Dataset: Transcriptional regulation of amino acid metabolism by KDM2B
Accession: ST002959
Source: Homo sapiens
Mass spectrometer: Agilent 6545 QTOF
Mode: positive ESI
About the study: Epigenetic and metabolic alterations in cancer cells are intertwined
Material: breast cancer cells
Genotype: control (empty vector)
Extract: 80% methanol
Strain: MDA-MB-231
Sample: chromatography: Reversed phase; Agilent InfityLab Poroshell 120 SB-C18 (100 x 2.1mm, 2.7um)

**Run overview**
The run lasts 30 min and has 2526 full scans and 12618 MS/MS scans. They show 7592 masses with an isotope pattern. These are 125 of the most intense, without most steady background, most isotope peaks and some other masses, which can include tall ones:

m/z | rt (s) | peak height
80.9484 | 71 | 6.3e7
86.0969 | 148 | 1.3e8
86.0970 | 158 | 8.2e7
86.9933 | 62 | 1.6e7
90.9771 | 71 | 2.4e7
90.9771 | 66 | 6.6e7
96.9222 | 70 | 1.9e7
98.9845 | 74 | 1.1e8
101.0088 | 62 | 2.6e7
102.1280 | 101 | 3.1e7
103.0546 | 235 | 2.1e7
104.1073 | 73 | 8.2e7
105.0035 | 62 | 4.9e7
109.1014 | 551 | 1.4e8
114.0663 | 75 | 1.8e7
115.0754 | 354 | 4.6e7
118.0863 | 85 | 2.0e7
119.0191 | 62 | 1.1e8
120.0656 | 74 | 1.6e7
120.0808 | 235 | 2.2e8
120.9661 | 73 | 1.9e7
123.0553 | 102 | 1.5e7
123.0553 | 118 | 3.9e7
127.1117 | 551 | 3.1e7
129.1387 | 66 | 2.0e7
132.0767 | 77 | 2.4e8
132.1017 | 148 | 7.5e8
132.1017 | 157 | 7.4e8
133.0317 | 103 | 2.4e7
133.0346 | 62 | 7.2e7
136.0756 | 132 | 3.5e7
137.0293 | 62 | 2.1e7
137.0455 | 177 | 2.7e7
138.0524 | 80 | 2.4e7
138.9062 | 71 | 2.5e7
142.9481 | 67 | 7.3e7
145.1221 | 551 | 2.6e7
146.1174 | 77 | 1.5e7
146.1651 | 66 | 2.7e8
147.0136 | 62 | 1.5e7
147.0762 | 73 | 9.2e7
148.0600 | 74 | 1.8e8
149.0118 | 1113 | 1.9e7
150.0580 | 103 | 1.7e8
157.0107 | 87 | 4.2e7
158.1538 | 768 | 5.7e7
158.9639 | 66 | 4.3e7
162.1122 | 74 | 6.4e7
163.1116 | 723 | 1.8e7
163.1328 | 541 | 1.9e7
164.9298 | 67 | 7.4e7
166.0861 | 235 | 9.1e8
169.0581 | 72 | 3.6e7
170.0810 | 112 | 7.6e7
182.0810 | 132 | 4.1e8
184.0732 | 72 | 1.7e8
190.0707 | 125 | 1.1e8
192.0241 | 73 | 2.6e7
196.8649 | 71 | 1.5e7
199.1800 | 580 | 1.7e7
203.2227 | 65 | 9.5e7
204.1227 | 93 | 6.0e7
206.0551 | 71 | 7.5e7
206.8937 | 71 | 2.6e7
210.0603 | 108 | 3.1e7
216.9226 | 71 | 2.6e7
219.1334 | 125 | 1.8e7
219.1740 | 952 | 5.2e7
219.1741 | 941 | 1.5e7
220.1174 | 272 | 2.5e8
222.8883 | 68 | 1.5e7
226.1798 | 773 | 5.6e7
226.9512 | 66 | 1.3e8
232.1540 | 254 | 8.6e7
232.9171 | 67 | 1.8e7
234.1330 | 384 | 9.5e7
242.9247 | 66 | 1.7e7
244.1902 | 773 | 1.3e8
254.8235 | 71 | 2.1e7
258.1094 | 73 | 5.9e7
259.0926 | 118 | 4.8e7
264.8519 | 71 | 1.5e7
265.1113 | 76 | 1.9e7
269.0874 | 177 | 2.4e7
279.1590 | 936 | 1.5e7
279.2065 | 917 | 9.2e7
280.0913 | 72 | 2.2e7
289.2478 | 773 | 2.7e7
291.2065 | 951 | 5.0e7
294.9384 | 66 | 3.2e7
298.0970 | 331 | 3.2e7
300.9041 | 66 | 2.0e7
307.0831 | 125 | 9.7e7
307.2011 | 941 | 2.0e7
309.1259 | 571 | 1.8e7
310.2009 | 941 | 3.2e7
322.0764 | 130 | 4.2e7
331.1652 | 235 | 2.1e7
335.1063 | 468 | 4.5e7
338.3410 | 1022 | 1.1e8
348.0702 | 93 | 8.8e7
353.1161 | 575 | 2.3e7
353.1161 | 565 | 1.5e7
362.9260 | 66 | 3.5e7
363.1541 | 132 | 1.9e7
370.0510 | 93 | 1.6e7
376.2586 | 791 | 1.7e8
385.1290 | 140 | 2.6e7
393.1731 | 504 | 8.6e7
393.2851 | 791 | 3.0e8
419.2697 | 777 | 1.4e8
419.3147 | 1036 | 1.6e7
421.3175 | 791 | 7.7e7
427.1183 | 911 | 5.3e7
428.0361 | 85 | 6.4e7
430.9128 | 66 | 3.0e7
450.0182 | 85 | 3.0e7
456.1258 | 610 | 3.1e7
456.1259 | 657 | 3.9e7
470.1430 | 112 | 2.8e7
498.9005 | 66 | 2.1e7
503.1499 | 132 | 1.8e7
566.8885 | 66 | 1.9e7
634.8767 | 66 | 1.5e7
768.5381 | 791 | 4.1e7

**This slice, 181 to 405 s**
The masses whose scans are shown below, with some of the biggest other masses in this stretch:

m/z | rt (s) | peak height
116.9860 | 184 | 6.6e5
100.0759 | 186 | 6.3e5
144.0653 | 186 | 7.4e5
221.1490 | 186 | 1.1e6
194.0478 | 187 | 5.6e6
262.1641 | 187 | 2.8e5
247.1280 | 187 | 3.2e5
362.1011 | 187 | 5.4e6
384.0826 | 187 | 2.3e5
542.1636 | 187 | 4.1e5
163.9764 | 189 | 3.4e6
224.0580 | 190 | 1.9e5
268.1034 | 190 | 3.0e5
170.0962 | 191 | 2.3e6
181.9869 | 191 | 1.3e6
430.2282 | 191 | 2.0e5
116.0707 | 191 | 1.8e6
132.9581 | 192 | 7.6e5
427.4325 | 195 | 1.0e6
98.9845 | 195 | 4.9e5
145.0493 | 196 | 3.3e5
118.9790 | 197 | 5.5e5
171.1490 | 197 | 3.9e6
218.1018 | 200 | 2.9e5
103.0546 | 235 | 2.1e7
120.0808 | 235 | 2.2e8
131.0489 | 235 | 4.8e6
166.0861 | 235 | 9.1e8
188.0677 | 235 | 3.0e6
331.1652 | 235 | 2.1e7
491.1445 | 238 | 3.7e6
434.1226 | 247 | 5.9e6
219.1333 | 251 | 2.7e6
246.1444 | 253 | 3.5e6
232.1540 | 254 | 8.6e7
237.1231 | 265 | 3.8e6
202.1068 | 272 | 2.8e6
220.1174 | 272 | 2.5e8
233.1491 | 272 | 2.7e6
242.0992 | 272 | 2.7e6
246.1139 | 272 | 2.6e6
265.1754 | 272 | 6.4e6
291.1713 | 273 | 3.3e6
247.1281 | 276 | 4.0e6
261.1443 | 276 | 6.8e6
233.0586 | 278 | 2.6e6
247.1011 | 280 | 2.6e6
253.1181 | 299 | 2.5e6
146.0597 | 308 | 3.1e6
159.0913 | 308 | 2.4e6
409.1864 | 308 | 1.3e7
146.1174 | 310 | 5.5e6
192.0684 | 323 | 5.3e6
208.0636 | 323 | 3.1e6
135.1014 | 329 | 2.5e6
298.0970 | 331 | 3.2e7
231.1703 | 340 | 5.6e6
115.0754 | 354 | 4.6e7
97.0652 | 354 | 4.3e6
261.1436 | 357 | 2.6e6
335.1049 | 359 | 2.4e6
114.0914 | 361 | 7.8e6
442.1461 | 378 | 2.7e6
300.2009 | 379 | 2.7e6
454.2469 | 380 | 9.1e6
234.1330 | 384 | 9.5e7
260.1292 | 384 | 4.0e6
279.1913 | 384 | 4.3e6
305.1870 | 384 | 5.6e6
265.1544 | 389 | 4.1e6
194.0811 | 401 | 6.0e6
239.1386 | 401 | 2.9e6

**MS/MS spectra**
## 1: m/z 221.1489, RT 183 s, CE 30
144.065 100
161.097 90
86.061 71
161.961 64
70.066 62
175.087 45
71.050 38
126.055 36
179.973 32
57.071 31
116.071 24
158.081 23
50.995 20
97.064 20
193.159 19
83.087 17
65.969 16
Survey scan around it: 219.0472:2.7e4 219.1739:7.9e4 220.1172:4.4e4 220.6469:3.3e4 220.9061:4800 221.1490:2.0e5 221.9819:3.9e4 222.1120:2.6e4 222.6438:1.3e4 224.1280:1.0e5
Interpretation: Ion formula C9H21N2O4+; adduct and structure open. This ion alone may not settle the call.

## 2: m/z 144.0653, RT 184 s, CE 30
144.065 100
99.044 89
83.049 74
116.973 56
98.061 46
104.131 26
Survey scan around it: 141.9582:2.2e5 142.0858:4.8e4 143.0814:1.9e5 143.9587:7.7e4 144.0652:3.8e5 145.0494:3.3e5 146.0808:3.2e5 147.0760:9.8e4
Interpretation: Neutral losses: CH3NO to 99.044, CH2O2 to 98.061. Assigned ions: 99.044 C5H7O2+, 98.061 C5H8NO+, 83.049 C5H7O+. C6H10NO3+; most likely C6H9NO3 as [M+H]+. No structure assigned.
Possible structures for C6H9NO3 [M+H]+ (probability):
(2-methyl-5-oxopyrrolidin-1-yl) formate, CC1CCC(=O)N1OC=O (0.08)
5-hydroxy-2-methyl-4-oxopent-2-enamide, CC(=CC(=O)CO)C(N)=O (0.04)
something else (0.88)

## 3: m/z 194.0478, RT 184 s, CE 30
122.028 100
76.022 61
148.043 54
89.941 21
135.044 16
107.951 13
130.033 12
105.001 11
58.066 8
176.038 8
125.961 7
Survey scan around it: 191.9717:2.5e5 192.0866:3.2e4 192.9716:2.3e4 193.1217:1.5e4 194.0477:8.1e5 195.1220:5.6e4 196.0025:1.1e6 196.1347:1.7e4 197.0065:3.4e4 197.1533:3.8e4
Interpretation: Fragments: 148.043 C5H10NO2S+, 122.028 C3H8NO2S+, 76.022 C2H6NS+. C6H12NO4S+; most likely C6H11NO4S as [M+H]+. No structure assigned. Likely class: Carboxylic acids and derivatives.
Possible structures for C6H11NO4S [M+H]+ (probability):
Lactoylcysteine, CC(O)C(=O)NC(CS)C(=O)O (0.44)
O=C(CCO)NC(CS)C(=O)O (0.07)
something else (0.49)

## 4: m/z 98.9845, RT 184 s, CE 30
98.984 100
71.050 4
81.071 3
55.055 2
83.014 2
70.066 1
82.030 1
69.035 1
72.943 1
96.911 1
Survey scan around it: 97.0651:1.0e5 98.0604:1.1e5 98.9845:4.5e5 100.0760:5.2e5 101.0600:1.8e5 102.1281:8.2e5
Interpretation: Unknown.

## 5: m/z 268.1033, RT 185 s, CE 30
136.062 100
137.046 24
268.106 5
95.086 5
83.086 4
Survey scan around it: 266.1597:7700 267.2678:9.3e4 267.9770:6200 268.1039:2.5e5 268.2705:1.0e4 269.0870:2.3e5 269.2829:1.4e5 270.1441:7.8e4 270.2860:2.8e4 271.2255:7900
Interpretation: Neutral losses: C5H8O4 to 136.062. Fragment formulas: 137.046 C5H5N4O+, 136.062 C5H6N5+. [M+H]+ of C10H13N5O4; probably Adenosine, Nc1ncnc2c1ncn2C1OC(CO)C(O)C1O or a near isomer. Likely class: Purine nucleosides.
Possible structures for C10H13N5O4 [M+H]+ (probability):
Adenosine, Nc1ncnc2c1ncn2C1OC(CO)C(O)C1O (0.39)
something else (0.61)

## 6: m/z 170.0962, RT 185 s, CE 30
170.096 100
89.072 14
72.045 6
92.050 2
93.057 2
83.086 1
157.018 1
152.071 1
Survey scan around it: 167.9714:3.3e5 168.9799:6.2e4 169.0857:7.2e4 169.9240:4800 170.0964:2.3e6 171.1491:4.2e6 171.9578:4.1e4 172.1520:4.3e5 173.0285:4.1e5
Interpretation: Neutral losses: C6H6 to 92.050. Ion formula C12H12N+; adduct and structure open.

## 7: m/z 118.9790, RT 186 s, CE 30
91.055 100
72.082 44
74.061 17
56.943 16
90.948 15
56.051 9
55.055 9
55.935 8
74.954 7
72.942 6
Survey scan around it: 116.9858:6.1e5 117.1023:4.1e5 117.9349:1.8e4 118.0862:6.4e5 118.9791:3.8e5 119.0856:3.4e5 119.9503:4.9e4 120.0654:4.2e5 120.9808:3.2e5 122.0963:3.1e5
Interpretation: Likely inorganic or metal-containing ion. A better scan would help confirm this.

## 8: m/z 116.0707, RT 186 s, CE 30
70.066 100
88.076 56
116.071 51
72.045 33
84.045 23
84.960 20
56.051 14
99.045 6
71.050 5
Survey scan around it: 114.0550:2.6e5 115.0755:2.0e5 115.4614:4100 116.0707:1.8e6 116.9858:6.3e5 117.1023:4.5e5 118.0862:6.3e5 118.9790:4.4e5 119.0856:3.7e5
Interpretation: Neutral losses: CO to 88.076, CH4O to 84.045, CH2O2 to 70.066, C2H4O2 to 56.051. Fragments: 99.045 C5H7O2+, 88.076 C4H10NO+, 84.045 C4H6NO+, 72.045 C3H6NO+, 70.066 C4H8N+, 56.051 C3H6N+. C5H10NO2+; most likely C5H9NO2 as [M+H]+. No structure assigned.

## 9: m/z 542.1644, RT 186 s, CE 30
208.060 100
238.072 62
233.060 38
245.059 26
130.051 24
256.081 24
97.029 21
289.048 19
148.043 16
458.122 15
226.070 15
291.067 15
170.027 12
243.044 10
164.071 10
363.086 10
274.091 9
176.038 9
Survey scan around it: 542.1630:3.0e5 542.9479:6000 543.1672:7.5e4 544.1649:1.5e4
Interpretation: Small ions: 130.051 C5H8NO3+, 97.029 C5H5O2+.

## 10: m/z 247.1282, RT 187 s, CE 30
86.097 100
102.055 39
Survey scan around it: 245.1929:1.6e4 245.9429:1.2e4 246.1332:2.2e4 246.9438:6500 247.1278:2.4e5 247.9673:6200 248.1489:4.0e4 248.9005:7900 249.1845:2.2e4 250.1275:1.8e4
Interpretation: Fragments: 102.055 C4H8NO2+, 86.097 C5H12N+. C10H19N2O5+; most likely C10H18N2O5 as [M+H]+. No structure assigned. Likely class: Carboxylic acids and derivatives.
Possible structures for C10H18N2O5 [M+H]+ (probability):
Ile-Asp, CCC(C)C(N)C(=O)NC(CC(=O)O)C(=O)O (0.27)
Leu-Asp, CC(C)CC(N)C(=O)NC(CC(=O)O)C(=O)O (0.06)
something else (0.67)

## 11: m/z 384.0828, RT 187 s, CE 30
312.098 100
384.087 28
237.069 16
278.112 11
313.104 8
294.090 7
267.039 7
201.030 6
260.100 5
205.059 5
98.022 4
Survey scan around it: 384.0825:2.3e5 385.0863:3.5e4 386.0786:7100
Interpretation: Tentative composition C13H19N3NaO7S+. This ion alone may not settle the call.

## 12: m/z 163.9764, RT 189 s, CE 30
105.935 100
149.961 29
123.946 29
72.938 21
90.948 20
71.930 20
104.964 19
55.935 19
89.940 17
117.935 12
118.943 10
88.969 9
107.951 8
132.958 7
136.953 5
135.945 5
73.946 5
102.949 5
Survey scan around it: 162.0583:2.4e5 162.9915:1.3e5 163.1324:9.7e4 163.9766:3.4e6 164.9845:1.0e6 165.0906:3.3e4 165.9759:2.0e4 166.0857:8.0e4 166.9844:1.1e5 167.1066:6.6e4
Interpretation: Likely inorganic or metal-containing ion.

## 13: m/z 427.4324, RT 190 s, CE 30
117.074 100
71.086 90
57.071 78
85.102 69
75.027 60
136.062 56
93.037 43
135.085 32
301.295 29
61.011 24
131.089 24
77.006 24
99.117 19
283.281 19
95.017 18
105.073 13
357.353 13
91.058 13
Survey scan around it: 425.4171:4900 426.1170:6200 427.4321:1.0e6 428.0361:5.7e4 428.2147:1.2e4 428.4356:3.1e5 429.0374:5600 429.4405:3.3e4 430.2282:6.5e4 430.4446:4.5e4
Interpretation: Small ions: 136.062 C5H6N5+, 99.117 C7H15+, 85.102 C6H13+, 71.086 C5H11+.

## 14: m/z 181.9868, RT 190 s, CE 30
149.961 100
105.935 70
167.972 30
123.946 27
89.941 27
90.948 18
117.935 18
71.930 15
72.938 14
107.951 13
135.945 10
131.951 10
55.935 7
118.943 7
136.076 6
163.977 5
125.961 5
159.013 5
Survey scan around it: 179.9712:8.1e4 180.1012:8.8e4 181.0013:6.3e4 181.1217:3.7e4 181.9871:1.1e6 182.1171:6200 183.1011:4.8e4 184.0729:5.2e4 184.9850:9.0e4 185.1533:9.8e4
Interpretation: Likely inorganic or metal-containing ion.

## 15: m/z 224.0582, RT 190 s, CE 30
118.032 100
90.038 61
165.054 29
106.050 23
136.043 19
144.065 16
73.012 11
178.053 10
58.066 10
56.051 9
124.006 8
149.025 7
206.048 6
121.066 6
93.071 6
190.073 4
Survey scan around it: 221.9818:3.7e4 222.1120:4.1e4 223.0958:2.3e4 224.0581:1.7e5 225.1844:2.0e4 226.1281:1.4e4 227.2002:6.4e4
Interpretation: Peaks explained: 118.032 C4H8NOS+, 90.038 C3H8NS+. C7H14NO5S+; most likely C7H13NO5S as [M+H]+. No structure assigned. Likely class: Carboxylic acids and derivatives.

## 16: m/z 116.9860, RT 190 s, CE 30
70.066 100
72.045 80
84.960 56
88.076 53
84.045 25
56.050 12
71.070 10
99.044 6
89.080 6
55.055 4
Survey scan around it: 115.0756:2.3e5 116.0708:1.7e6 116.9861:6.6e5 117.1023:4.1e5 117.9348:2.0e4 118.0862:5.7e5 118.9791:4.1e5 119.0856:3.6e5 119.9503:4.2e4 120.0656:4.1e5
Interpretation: Neutral losses: CH4O to 84.960.

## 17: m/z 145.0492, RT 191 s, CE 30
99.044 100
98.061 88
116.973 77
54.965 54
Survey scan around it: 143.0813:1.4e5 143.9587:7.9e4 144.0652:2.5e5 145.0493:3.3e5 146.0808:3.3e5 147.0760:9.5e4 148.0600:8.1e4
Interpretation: Neutral losses: CH2O2 to 99.044. Ion formula C6H9O4+; adduct and structure open. Possibly formed in the source. Some main peaks are unassigned, so the spectrum may be mixed.

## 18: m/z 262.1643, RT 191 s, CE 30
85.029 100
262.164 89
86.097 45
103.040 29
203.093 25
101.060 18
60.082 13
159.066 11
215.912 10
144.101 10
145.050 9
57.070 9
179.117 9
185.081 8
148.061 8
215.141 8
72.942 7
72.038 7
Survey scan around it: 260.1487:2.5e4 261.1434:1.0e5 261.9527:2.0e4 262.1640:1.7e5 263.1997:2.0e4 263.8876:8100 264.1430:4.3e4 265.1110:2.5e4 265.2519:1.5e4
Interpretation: Peaks explained: 103.040 C4H7O3+, 86.097 C5H12N+, 85.029 C4H5O2+. Fragments are those of a acylcarnitine. Mass fits CAR 5:0;O, C12H23NO5, as [M+H]+.

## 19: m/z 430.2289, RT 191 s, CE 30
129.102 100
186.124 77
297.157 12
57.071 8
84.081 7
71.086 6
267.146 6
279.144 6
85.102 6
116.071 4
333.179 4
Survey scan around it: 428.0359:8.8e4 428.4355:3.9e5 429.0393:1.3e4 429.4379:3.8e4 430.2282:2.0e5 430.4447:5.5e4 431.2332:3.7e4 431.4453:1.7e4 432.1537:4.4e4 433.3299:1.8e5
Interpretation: Fragments: 297.157 C13H21N4O4+, 186.124 C8H16N3O2+, 129.102 C6H13N2O+, 84.081 C5H10N+, 71.086 C5H11+, 57.071 C4H9+. C18H32N5O7+; most likely C18H31N5O7 as [M+H]+. No structure assigned.
Possible structures for C18H31N5O7 [M+H]+ (probability):
NCCCCC(NC(=O)CNC(=O)C(N)CCC(=O)O)C(=O)N1CCCC1C(=O)O (in silico) (0.07)
NCCCCC(N)C(=O)NCC(=O)NC(CCC(=O)O)C(=O)N1CCCC1C(=O)O (in silico) (0.03)
something else (0.90)

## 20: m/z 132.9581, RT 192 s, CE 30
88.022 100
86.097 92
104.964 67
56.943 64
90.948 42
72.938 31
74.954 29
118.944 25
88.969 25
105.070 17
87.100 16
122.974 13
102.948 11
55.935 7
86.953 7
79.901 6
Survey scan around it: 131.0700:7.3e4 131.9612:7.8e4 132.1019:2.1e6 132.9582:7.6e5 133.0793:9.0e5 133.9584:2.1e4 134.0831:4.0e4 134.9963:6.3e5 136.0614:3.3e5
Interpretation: Likely inorganic or metal-containing ion. The spectrum may be mixed.

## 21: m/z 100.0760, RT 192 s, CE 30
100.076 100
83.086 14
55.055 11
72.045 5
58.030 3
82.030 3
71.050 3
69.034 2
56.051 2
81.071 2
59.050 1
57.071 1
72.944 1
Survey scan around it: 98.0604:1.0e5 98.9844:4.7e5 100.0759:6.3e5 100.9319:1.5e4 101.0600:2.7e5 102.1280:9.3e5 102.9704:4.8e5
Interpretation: Neutral losses: C2H4 to 72.045, CH5N to 69.034, C3H6 to 58.030, CH3NO to 55.055. Assigned ions: 72.045 C3H6NO+, 71.050 C4H7O+, 58.030 C2H4NO+, 55.055 C4H7+. Tentative composition C5H10NO+.

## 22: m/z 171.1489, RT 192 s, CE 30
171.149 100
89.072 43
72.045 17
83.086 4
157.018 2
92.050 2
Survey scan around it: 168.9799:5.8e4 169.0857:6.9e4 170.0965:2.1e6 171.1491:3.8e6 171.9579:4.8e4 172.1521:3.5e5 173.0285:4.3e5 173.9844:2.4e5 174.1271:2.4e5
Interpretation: Peaks explained: 89.072 C3H9N2O+, 83.086 C6H11+, 72.045 C3H6NO+. Tentatively 3-Cyclohexyl-1,1-dimethylurea, CN(C)C(=O)NC1CCCCC1 (C9H18N2O, [M+H]+).
Possible structures for C9H18N2O [M+H]+ (probability):
3-Cyclohexyl-1,1-dimethylurea, CN(C)C(=O)NC1CCCCC1 (0.66)
something else (0.34)

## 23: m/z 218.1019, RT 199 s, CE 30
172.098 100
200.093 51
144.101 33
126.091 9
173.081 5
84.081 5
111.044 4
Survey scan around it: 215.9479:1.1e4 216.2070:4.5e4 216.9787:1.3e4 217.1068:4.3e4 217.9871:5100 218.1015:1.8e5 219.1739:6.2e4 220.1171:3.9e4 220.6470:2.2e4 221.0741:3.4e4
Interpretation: Assigned product ions: 200.093 C9H14NO4+, 172.098 C8H14NO3+. C9H16NO5+; most likely C9H15NO5 as [M+H]+. No structure assigned.

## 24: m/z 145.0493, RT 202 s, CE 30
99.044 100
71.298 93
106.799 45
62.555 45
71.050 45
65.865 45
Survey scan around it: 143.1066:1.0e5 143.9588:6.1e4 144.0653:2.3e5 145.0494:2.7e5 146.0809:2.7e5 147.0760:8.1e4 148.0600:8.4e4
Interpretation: Neutral losses: CH2O2 to 99.044, C2H2O3 to 71.050. Ion formula C6H9O4+; adduct and structure open. A better scan would help confirm this. Some main peaks are unassigned, so the spectrum may be mixed.

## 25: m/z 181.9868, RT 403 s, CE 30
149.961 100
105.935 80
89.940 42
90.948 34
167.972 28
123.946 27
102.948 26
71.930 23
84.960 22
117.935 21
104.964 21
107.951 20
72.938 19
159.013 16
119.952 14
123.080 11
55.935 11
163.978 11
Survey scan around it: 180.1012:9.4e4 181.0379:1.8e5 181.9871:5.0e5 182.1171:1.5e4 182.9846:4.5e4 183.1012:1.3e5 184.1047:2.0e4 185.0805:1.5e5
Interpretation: Likely inorganic or metal-containing ion.

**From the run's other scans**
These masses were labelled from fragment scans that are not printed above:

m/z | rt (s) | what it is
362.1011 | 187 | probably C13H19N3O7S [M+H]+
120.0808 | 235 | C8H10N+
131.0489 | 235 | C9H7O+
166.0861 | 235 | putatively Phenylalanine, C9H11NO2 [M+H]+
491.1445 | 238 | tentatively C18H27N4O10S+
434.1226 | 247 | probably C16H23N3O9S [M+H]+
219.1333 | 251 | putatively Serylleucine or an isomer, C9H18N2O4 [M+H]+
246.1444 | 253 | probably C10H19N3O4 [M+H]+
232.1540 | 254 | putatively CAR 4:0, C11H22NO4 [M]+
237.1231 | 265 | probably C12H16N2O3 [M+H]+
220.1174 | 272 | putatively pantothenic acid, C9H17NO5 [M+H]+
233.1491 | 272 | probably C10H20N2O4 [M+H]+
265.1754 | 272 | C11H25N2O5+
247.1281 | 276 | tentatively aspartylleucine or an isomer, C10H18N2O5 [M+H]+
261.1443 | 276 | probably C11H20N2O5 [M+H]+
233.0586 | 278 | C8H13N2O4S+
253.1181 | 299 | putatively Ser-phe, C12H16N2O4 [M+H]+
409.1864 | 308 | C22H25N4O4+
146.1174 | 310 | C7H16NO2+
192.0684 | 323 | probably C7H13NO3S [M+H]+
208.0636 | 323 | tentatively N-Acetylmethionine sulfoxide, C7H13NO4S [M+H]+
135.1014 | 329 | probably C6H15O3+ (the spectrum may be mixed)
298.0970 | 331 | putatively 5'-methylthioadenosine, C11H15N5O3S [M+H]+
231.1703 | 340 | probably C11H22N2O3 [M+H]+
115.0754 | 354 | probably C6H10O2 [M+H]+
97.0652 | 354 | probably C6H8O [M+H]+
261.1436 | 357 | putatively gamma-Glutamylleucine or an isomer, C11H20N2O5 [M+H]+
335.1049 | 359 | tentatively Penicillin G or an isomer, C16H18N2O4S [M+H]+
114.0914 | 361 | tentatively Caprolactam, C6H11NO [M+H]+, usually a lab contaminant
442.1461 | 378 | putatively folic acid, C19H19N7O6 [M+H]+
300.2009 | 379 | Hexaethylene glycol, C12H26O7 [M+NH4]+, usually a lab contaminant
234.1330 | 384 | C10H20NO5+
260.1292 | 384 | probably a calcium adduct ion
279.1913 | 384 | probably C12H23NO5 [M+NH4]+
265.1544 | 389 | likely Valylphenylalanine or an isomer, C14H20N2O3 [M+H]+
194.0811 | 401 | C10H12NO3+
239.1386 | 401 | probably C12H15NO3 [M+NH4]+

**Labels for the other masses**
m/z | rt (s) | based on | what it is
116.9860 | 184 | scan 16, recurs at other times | unlabelled (perhaps background, or a peak's tail)
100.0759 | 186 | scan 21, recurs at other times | tentatively C5H10NO+ (perhaps background, or a peak's tail)
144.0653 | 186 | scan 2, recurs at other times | probably C6H9NO3 [M+H]+ (perhaps background, or a peak's tail)
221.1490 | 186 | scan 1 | probably C9H21N2O4+
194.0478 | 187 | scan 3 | probably C6H11NO4S [M+H]+
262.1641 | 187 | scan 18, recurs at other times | CAR 5:0;O, C12H23NO5 [M+H]+ (perhaps background, or a peak's tail)
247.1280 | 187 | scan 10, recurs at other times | probably C10H18N2O5 [M+H]+ (perhaps background, or a peak's tail)
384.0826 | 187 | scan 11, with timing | probably [M+Na]+ of the molecule that gives 362.1011 (C13H19N3O7S)
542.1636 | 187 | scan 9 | unlabelled
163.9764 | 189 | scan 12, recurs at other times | probably an inorganic or metal-containing ion (perhaps background, or a peak's tail)
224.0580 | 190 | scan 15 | probably C7H13NO5S [M+H]+
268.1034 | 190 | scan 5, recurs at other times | likely Adenosine or an isomer, C10H13N5O4 [M+H]+ (perhaps background, or a peak's tail)
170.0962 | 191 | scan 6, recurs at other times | probably C12H12N+ (perhaps background, or a peak's tail)
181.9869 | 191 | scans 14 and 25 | probably an inorganic or metal-containing ion
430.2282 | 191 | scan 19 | probably C18H31N5O7 [M+H]+
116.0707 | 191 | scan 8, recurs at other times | probably C5H9NO2 [M+H]+ (perhaps background, or a peak's tail)
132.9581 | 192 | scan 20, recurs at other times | probably an inorganic or metal-containing ion (perhaps background, or a peak's tail)
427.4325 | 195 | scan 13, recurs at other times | unlabelled (perhaps background, or a peak's tail)
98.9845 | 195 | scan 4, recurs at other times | unlabelled (perhaps background, or a peak's tail)
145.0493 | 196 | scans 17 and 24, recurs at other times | probably C6H9O4+ (the spectrum may be mixed) (perhaps background, or a peak's tail)
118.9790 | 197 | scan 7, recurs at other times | probably an inorganic or metal-containing ion (perhaps background, or a peak's tail)
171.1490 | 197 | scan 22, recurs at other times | tentatively 3-Cyclohexyl-1,1-dimethylurea, C9H18N2O [M+H]+ (perhaps background, or a peak's tail)
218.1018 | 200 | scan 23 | probably C9H15NO5 [M+H]+
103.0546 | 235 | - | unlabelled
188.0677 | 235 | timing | probably [M+Na]+ of the molecule that gives 166.0861 (putatively Phenylalanine)
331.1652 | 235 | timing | probably [2M+H]+ of the molecule that gives 166.0861 (putatively Phenylalanine)
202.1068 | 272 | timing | probably [M+H-H2O]+ of the molecule that gives 220.1174 (putatively pantothenic acid)
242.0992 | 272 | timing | probably [M+Na]+ of the molecule that gives 220.1174 (putatively pantothenic acid)
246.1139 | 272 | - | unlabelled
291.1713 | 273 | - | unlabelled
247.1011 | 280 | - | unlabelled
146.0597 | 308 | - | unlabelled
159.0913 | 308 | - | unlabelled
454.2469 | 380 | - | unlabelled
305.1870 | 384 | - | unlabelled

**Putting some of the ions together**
- At 187 s, 2 masses probably come from one molecule, C13H19N3O7S: 362.1011 [M+H]+ and 384.0826 [M+Na]+.
- At 235 s, 3 masses probably come from one molecule, putatively Phenylalanine (C9H11NO2): 166.0861 [M+H]+, 188.0677 [M+Na]+ and 331.1652 [2M+H]+.
- At 272 s, 3 masses probably come from one molecule, putatively pantothenic acid (C9H17NO5): 220.1174 [M+H]+, 242.0992 [M+Na]+ and 202.1068 [M+H-H2O]+.